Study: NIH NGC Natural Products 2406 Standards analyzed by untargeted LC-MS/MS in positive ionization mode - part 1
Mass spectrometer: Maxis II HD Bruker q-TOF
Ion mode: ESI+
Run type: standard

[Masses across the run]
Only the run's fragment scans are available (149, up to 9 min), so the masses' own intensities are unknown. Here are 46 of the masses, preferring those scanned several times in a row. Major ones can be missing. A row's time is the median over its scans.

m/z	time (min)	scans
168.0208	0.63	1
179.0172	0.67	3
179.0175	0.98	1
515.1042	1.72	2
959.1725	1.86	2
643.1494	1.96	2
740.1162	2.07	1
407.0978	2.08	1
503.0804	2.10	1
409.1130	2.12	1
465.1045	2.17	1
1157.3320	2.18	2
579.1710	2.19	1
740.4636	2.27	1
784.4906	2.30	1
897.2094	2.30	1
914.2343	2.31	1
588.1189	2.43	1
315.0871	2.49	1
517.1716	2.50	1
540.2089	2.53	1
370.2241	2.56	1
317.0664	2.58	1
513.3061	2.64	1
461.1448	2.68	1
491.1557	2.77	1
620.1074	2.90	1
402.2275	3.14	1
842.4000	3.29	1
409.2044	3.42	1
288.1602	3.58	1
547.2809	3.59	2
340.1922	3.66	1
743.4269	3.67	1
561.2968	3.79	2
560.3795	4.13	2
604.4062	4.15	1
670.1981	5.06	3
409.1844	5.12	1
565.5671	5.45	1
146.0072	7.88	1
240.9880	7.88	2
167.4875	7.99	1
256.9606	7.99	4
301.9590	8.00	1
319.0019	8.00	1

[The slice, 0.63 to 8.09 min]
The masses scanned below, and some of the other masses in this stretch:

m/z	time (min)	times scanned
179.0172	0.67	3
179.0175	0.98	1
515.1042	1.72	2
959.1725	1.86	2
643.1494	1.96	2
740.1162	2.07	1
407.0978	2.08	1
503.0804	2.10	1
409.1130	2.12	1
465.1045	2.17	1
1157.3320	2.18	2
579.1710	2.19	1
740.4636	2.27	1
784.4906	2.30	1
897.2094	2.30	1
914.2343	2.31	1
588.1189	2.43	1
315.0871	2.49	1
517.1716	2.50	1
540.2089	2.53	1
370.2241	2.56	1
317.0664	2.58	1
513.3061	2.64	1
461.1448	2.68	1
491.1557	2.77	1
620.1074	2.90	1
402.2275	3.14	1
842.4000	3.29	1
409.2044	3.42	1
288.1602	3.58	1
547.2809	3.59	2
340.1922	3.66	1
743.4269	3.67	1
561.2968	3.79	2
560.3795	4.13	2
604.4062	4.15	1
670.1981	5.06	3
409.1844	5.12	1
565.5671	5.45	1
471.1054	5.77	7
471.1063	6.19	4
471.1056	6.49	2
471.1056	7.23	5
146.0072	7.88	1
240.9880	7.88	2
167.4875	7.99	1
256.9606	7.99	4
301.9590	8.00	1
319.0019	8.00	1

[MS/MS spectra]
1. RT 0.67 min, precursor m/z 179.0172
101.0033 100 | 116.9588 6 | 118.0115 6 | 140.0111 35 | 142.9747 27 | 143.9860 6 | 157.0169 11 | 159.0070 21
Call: Tentative composition C4H12NaO2S2+. A better scan would help confirm this.
Fragment ions:
101.0033 C2H6NaOS+ loss of C2H6OS

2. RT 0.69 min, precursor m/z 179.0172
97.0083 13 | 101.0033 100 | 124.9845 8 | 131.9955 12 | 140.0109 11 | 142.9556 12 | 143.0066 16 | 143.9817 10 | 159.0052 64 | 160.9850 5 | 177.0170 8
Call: Tentative composition C4H12NaO2S2+. A better scan would help confirm this. Much of the strong signal is not assigned to this ion.

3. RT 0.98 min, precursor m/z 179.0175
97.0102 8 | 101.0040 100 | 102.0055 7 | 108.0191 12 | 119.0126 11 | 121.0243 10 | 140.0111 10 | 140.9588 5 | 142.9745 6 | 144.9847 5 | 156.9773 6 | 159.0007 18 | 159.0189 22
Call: Ion formula C4H12NaO2S2+; adduct and structure open. This ion alone may not settle the call.
Fragment ions:
101.0040 C2H6NaOS+ loss of C2H6OS

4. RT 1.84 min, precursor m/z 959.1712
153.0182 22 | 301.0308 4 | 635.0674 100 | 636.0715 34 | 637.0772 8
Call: Tentative composition C40H40NaO26+. This ion alone may not settle the call.
Fragment ions:
153.0182 C7H5O4+

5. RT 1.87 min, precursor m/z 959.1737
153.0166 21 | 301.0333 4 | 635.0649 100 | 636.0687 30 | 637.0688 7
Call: Tentative composition C40H40NaO26+. This ion alone may not settle the call.
Fragment ions:
635.0649 C28H20NaO16+

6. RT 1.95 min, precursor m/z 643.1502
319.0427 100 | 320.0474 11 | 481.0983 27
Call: [M+H]+ of C27H30O18; a weak lead is Myricetin 3,3'-digalactoside, O=c1c(OC2OC(CO)C(O)C(O)C2O)c(-c2cc(O)c(O)c(OC3OC(CO)C(O)C(O)C3O)c2)oc2cc(O)cc(O)c12 or something close to it. Class: Flavonoids.
Possible structures for C27H30O18 [M+H]+ (probability):
Myricetin 3,3'-digalactoside, O=c1c(OC2OC(CO)C(O)C(O)C2O)c(-c2cc(O)c(O)c(OC3OC(CO)C(O)C(O)C3O)c2)oc2cc(O)cc(O)c12, p=0.09
O=c1c(OC2OC(COC3OC(CO)C(O)C(O)C3O)C(O)C(O)C2O)c(-c2cc(O)c(O)c(O)c2)oc2cc(O)cc(O)c12, p=0.06
O=c1c(O)c(-c2cc(O)c(O)c(O)c2)oc2cc(OC3OC(COC4OC(CO)C(O)C(O)C4O)C(O)C(O)C3O)cc(O)c12, p=0.04
none of these, p=0.81
Fragment ions:
319.0427 C15H11O8+
481.0983 C21H21O13+

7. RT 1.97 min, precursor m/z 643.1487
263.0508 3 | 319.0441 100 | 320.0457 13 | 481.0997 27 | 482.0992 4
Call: [M+H]+ of C27H30O18: Myricetin 3,3'-digalactoside, O=c1c(OC2OC(CO)C(O)C(O)C2O)c(-c2cc(O)c(O)c(OC3OC(CO)C(O)C(O)C3O)c2)oc2cc(O)cc(O)c12, or an isomer much like it.
Fragment ions:
319.0441 C15H11O8+
481.0997 C21H21O13+

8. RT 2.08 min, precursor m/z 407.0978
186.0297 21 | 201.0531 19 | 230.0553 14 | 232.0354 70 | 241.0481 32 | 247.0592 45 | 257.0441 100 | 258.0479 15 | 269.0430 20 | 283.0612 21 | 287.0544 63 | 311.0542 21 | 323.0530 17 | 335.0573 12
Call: Likely formula C19H18O10 ([M+H]+, ion C19H19O10+). Class: Benzopyrans.
Fragment ions:
201.0531 C12H9O3+
241.0481 C14H9O4+
247.0592 C13H11O5+
257.0441 C14H9O5+
269.0430 C15H9O5+
283.0612 C16H11O5+
287.0544 C15H11O6+
311.0542 C17H11O6+
323.0530 C18H11O6+
335.0573 C19H11O6+

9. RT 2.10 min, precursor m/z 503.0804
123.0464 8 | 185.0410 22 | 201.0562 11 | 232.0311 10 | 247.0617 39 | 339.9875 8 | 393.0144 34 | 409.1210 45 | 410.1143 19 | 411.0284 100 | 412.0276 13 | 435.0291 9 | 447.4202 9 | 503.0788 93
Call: [M+Na]+ of C21H20O13; a weak lead is Myricetin-3-O-galactoside, O=c1c(OC2OC(CO)C(O)C(O)C2O)c(-c2cc(O)c(O)c(O)c2)oc2cc(O)cc(O)c12 or something close to it.
Fragment ions:
185.0410 C6H10NaO5+
201.0562 C12H9O3+
247.0617 C13H11O5+
411.0284 C18H12NaO10+ loss of C3H8O3
503.0788 C21H20NaO13+ precursor

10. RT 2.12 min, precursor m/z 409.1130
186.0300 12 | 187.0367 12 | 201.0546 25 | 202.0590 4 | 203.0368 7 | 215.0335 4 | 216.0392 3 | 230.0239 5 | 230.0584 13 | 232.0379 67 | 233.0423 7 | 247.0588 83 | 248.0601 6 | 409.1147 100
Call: Likely formula C19H20O10 ([M+H]+, ion C19H21O10+).
Possible structures for C19H20O10 [M+H]+ (probability):
khelloside, COc1c2ccoc2cc2oc(COC3OC(CO)C(O)C(O)C3O)cc(=O)c12, p=0.26
none of these, p=0.74
Fragment ions:
201.0546 C12H9O3+
215.0335 C12H7O4+
247.0588 C13H11O5+
409.1147 C19H21O10+ precursor

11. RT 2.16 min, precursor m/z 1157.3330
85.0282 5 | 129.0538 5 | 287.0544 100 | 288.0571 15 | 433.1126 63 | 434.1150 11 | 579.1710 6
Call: Likely formula C27H30O14 ([2M+H]+, ion C54H61O28+). Class: Flavonoids. This ion alone may not settle the call.
Fragment ions:
85.0282 C4H5O2+
129.0538 C6H9O3+
287.0544 C15H11O6+
433.1126 C21H21O10+

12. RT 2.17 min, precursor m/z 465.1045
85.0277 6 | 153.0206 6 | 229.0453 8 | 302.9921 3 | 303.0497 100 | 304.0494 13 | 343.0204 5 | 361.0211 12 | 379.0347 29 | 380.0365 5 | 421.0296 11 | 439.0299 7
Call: Ion formula C21H21O12+; adduct and structure open. Class: Flavonoids.
Fragment ions:
85.0277 C4H5O2+
303.0497 C15H11O7+
361.0211 C16H9O10+

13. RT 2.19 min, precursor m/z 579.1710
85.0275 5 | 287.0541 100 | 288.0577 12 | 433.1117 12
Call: Elutes with scan 11, and together they fit one molecule, C27H30O14, as [2M+H]+ there and [M+H]+ here. [M+H]+ of C27H30O14; probably Kaempferitrin, CC1OC(Oc2cc(O)c3c(=O)c(OC4OC(C)C(O)C(O)C4O)c(-c4ccc(O)cc4)oc3c2)C(O)C(O)C1O or a near isomer. Class: Flavonoids.
Possible structures for C27H30O14 [M+H]+ (probability):
Kaempferitrin, CC1OC(Oc2cc(O)c3c(=O)c(OC4OC(C)C(O)C(O)C4O)c(-c4ccc(O)cc4)oc3c2)C(O)C(O)C1O, p=0.19
none of these, p=0.81
Fragment ions:
85.0275 C4H5O2+
287.0541 C15H11O6+
433.1117 C21H21O10+

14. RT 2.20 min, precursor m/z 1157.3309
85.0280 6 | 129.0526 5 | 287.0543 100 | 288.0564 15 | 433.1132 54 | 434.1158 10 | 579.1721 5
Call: Comes out with scan 13, and together they fit one molecule, C27H30O14, as [M+H]+ there and [2M+H]+ here. That would make the ion C54H61O28+.
Fragment ions:
85.0280 C4H5O2+
287.0543 C15H11O6+
433.1132 C21H21O10+

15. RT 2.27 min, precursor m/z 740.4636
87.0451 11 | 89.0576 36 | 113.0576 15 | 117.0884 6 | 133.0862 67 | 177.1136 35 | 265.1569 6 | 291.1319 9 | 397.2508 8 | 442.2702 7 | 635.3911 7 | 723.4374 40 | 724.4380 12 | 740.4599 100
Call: C32H66O17, seen as [M+NH4]+; assigned to HO-PEG16-OH, OCCOCCOCCOCCOCCOCCOCCOCCOCCOCCOCCOCCOCCOCCOCCOCCO.
Possible structures for C32H66O17 [M+NH4]+ (probability):
HO-PEG16-OH, OCCOCCOCCOCCOCCOCCOCCOCCOCCOCCOCCOCCOCCOCCOCCOCCO, p=0.96
none of these, p=0.04
Fragment ions:
87.0451 C4H7O2+
133.0862 C6H13O3+
177.1136 C8H17O4+
265.1569 C19H21O+
397.2508 C29H33O+
635.3911 C28H59O15+
723.4374 C32H67O17+ loss of NH3
740.4599 C32H70NO17+ precursor

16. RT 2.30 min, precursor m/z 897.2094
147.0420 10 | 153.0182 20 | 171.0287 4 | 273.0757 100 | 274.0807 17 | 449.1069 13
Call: Tentative composition C42H41O22+. Class: Flavonoids.
Fragment ions:
153.0182 C7H5O4+
273.0757 C15H13O5+

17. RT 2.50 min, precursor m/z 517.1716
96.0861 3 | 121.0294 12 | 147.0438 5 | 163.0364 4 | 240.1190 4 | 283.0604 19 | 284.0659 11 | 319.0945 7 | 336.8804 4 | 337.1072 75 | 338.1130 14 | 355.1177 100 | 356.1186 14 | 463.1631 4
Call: Tentative composition C26H29O11+.
Fragment ions:
121.0294 C7H5O2+
147.0438 C9H7O2+
283.0604 C16H11O5+
319.0945 C20H15O4+
337.1072 C20H17O5+
355.1177 C20H19O6+

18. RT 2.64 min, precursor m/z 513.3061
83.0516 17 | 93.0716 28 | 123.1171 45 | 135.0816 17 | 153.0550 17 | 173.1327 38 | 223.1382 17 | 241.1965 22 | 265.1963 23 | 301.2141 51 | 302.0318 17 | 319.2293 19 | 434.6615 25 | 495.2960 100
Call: Tentative composition C27H45O9+.
Fragment ions:
93.0716 C7H9+
123.1171 C9H15+
135.0816 C9H11O+
153.0550 C8H9O3+
173.1327 C13H17+
241.1965 C18H25+
265.1963 C20H25+
301.2141 C20H29O2+
319.2293 C20H31O3+
495.2960 C27H43O8+ loss of H2O

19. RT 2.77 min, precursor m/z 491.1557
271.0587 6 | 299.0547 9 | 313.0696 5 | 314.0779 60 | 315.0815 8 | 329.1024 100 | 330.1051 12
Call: Likely formula C24H26O11 ([M+H]+, ion C24H27O11+). Class: Flavonoids.
Fragment ions:
271.0587 C15H11O5+
299.0547 C16H11O6+
313.0696 C17H13O6+
329.1024 C18H17O6+

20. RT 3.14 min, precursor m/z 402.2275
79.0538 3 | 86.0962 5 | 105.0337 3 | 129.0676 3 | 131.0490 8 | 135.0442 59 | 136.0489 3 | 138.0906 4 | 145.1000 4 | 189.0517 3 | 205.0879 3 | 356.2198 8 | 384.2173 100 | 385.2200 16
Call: Tentative composition C23H32NO5+.
Fragment ions:
86.0962 C5H12N+
131.0490 C9H7O+
135.0442 C8H7O2+
138.0906 C8H12NO+
356.2198 C22H30NO3+ loss of CH2O2
384.2173 C23H30NO4+ loss of H2O

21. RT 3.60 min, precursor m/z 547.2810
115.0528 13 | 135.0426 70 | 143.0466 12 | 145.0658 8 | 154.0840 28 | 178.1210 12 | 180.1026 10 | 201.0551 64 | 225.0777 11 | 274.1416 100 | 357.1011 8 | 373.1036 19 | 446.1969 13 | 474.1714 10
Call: Ion formula C32H39N2O6+; adduct and structure open. A better scan would help confirm this.
Fragment ions:
115.0528 C9H7+
135.0426 C8H7O2+
143.0466 C5H7N2O3+
145.0658 C10H9O+
178.1210 C11H16NO+
180.1026 C10H14NO2+
201.0551 C12H9O3+
225.0777 C11H13O5+
373.1036 C23H17O5+
446.1969 C27H28NO5+

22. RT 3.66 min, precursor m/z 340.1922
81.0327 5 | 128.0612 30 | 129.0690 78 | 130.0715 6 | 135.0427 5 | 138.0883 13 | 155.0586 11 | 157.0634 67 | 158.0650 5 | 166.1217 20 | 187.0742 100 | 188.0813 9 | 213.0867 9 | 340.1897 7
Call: Tentative composition C21H26NO3+.
Fragment ions:
81.0327 C5H5O+
129.0690 C10H9+
135.0427 C8H7O2+
157.0634 C11H9O+
166.1217 C10H16NO+
187.0742 C12H11O2+
340.1897 C21H26NO3+ precursor

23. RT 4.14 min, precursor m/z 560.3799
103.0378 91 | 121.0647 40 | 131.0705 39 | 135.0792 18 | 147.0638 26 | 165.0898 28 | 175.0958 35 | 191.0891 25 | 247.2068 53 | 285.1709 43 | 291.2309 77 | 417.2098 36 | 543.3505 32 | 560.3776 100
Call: [M+NH4]+ of C29H50O9; a weak lead is CCCCCCCCCc1ccc(OCCOCCOCCOCCOCCOCCOCC(=O)O)cc1 or something close to it.
Possible structures for C29H50O9 [M+NH4]+ (probability):
CCCCCCCCCc1ccc(OCCOCCOCCOCCOCCOCCOCC(=O)O)cc1, p=0.27
CCC(C)CCC(CC)c1ccc(OCCOCCOCCOCCOCCOCCOCC(=O)O)cc1, p=0.10
CCCCCCC(C)(C)c1ccc(OCCOCCOCCOCCOCCOCCOCC(=O)O)cc1 (in silico), p=0.03
none of these, p=0.60
Fragment ions:
103.0378 C4H7O3+
121.0647 C8H9O+
131.0705 C6H11O3+
135.0792 C9H11O+
147.0638 C6H11O4+
165.0898 C10H13O2+
175.0958 C8H15O4+
247.2068 C17H27O+
285.1709 C15H25O5+
291.2309 C19H31O2+
417.2098 C20H33O9+
543.3505 C29H51O9+ loss of NH3
560.3776 C29H54NO9+ precursor

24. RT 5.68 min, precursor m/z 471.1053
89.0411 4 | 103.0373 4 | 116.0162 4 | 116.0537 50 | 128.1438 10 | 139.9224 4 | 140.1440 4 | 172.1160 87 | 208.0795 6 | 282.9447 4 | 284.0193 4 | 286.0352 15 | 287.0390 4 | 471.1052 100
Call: Likely aluminium adduct ion: AlC17H25O12Na+.

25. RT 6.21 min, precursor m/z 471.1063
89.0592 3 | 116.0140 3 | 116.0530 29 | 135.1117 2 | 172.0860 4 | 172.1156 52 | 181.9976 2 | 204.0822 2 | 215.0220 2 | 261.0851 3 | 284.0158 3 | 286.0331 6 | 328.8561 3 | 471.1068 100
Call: Likely aluminium adduct ion: AlC17H25O12Na+.

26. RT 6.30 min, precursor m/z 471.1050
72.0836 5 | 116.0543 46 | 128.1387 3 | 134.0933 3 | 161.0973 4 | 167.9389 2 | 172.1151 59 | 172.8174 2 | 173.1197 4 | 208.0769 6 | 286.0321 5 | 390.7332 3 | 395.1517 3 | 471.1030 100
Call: Likely aluminium adduct ion: AlC17H25O12Na+.

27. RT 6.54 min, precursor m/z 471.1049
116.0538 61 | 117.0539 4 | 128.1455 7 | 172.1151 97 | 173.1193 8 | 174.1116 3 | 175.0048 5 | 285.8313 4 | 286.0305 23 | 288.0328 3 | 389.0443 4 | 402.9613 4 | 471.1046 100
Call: Likely aluminium adduct ion: AlC17H25O12Na+.

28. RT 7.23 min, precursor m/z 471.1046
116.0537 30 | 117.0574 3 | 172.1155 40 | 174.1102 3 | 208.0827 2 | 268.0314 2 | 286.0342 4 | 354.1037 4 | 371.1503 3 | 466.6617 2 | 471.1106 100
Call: Likely aluminium adduct ion: AlC17H25O12Na+.

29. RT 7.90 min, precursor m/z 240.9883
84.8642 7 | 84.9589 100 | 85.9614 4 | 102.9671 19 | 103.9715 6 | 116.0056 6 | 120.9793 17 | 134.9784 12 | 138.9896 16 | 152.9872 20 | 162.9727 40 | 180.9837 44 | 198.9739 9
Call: Reads as inorganic or metal-containing ion.

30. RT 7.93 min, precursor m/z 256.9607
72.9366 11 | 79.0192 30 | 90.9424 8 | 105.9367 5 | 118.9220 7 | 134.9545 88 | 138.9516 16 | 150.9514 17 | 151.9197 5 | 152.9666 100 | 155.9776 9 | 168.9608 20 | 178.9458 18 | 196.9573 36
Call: Reads as inorganic or metal-containing ion.

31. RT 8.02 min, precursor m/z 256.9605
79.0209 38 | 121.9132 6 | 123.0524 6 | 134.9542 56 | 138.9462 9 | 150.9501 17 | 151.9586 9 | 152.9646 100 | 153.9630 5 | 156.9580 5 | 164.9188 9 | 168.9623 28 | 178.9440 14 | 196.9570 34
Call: Reads as inorganic or metal-containing ion.

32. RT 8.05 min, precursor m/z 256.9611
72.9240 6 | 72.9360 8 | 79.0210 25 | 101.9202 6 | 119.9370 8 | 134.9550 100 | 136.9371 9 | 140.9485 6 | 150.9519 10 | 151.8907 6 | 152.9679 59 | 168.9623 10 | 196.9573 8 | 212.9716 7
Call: Reads as inorganic or metal-containing ion.

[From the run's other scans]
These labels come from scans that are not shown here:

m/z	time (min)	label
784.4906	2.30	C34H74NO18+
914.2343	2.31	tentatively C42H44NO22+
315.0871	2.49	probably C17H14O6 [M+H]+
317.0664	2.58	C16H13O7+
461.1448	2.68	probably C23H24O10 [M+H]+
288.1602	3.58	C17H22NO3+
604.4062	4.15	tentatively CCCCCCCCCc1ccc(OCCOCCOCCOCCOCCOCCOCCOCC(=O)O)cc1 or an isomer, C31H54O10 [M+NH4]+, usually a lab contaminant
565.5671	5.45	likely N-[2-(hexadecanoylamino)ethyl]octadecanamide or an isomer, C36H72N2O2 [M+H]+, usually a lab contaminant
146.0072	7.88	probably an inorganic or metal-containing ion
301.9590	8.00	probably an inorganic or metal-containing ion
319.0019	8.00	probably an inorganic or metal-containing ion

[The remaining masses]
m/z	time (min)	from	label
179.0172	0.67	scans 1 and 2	tentatively C4H12NaO2S2+
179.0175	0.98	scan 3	probably C4H12NaO2S2+
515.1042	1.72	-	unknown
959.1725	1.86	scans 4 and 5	tentatively C40H40NaO26+
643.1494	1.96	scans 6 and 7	Myricetin 3,3'-digalactoside or an isomer, C27H30O18 [M+H]+
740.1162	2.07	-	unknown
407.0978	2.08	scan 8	probably C19H18O10 [M+H]+
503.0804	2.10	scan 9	tentatively Myricetin-3-O-galactoside or an isomer, C21H20O13 [M+Na]+
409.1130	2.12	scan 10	probably C19H20O10 [M+H]+
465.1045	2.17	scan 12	C21H21O12+
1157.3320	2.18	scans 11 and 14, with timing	probably [2M+H]+ of the molecule that gives 579.1710 (likely Kaempferitrin or an isomer)
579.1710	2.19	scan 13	likely Kaempferitrin or an isomer, C27H30O14 [M+H]+
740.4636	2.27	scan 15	HO-PEG16-OH, C32H66O17 [M+NH4]+, usually a lab contaminant
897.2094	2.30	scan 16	tentatively C42H41O22+
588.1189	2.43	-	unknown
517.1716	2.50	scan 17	tentatively C26H29O11+
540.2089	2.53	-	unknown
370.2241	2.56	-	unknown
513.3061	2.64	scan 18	tentatively C27H45O9+
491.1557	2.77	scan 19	probably C24H26O11 [M+H]+
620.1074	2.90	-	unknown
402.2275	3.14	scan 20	tentatively C23H32NO5+
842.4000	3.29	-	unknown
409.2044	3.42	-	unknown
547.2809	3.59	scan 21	probably C32H39N2O6+
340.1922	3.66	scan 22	tentatively C21H26NO3+
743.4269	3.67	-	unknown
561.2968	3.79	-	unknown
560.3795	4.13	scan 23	tentatively CCCCCCCCCc1ccc(OCCOCCOCCOCCOCCOCCOCC(=O)O)cc1 or an isomer, C29H50O9 [M+NH4]+, usually a lab contaminant
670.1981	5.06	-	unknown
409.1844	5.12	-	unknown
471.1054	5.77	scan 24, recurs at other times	probably an aluminium adduct ion (perhaps background, or a peak's tail)
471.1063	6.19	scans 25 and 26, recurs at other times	probably an aluminium adduct ion (perhaps background, or a peak's tail)
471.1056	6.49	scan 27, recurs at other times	probably an aluminium adduct ion (perhaps background, or a peak's tail)
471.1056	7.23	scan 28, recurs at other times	probably an aluminium adduct ion (perhaps background, or a peak's tail)
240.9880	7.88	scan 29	probably an inorganic or metal-containing ion
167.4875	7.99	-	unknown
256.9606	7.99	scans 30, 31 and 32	probably an inorganic or metal-containing ion

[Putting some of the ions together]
- At 2.19 min, 2 masses probably come from one molecule, likely Kaempferitrin or an isomer (C27H30O14): 579.1710 [M+H]+ and 1157.3320 [2M+H]+.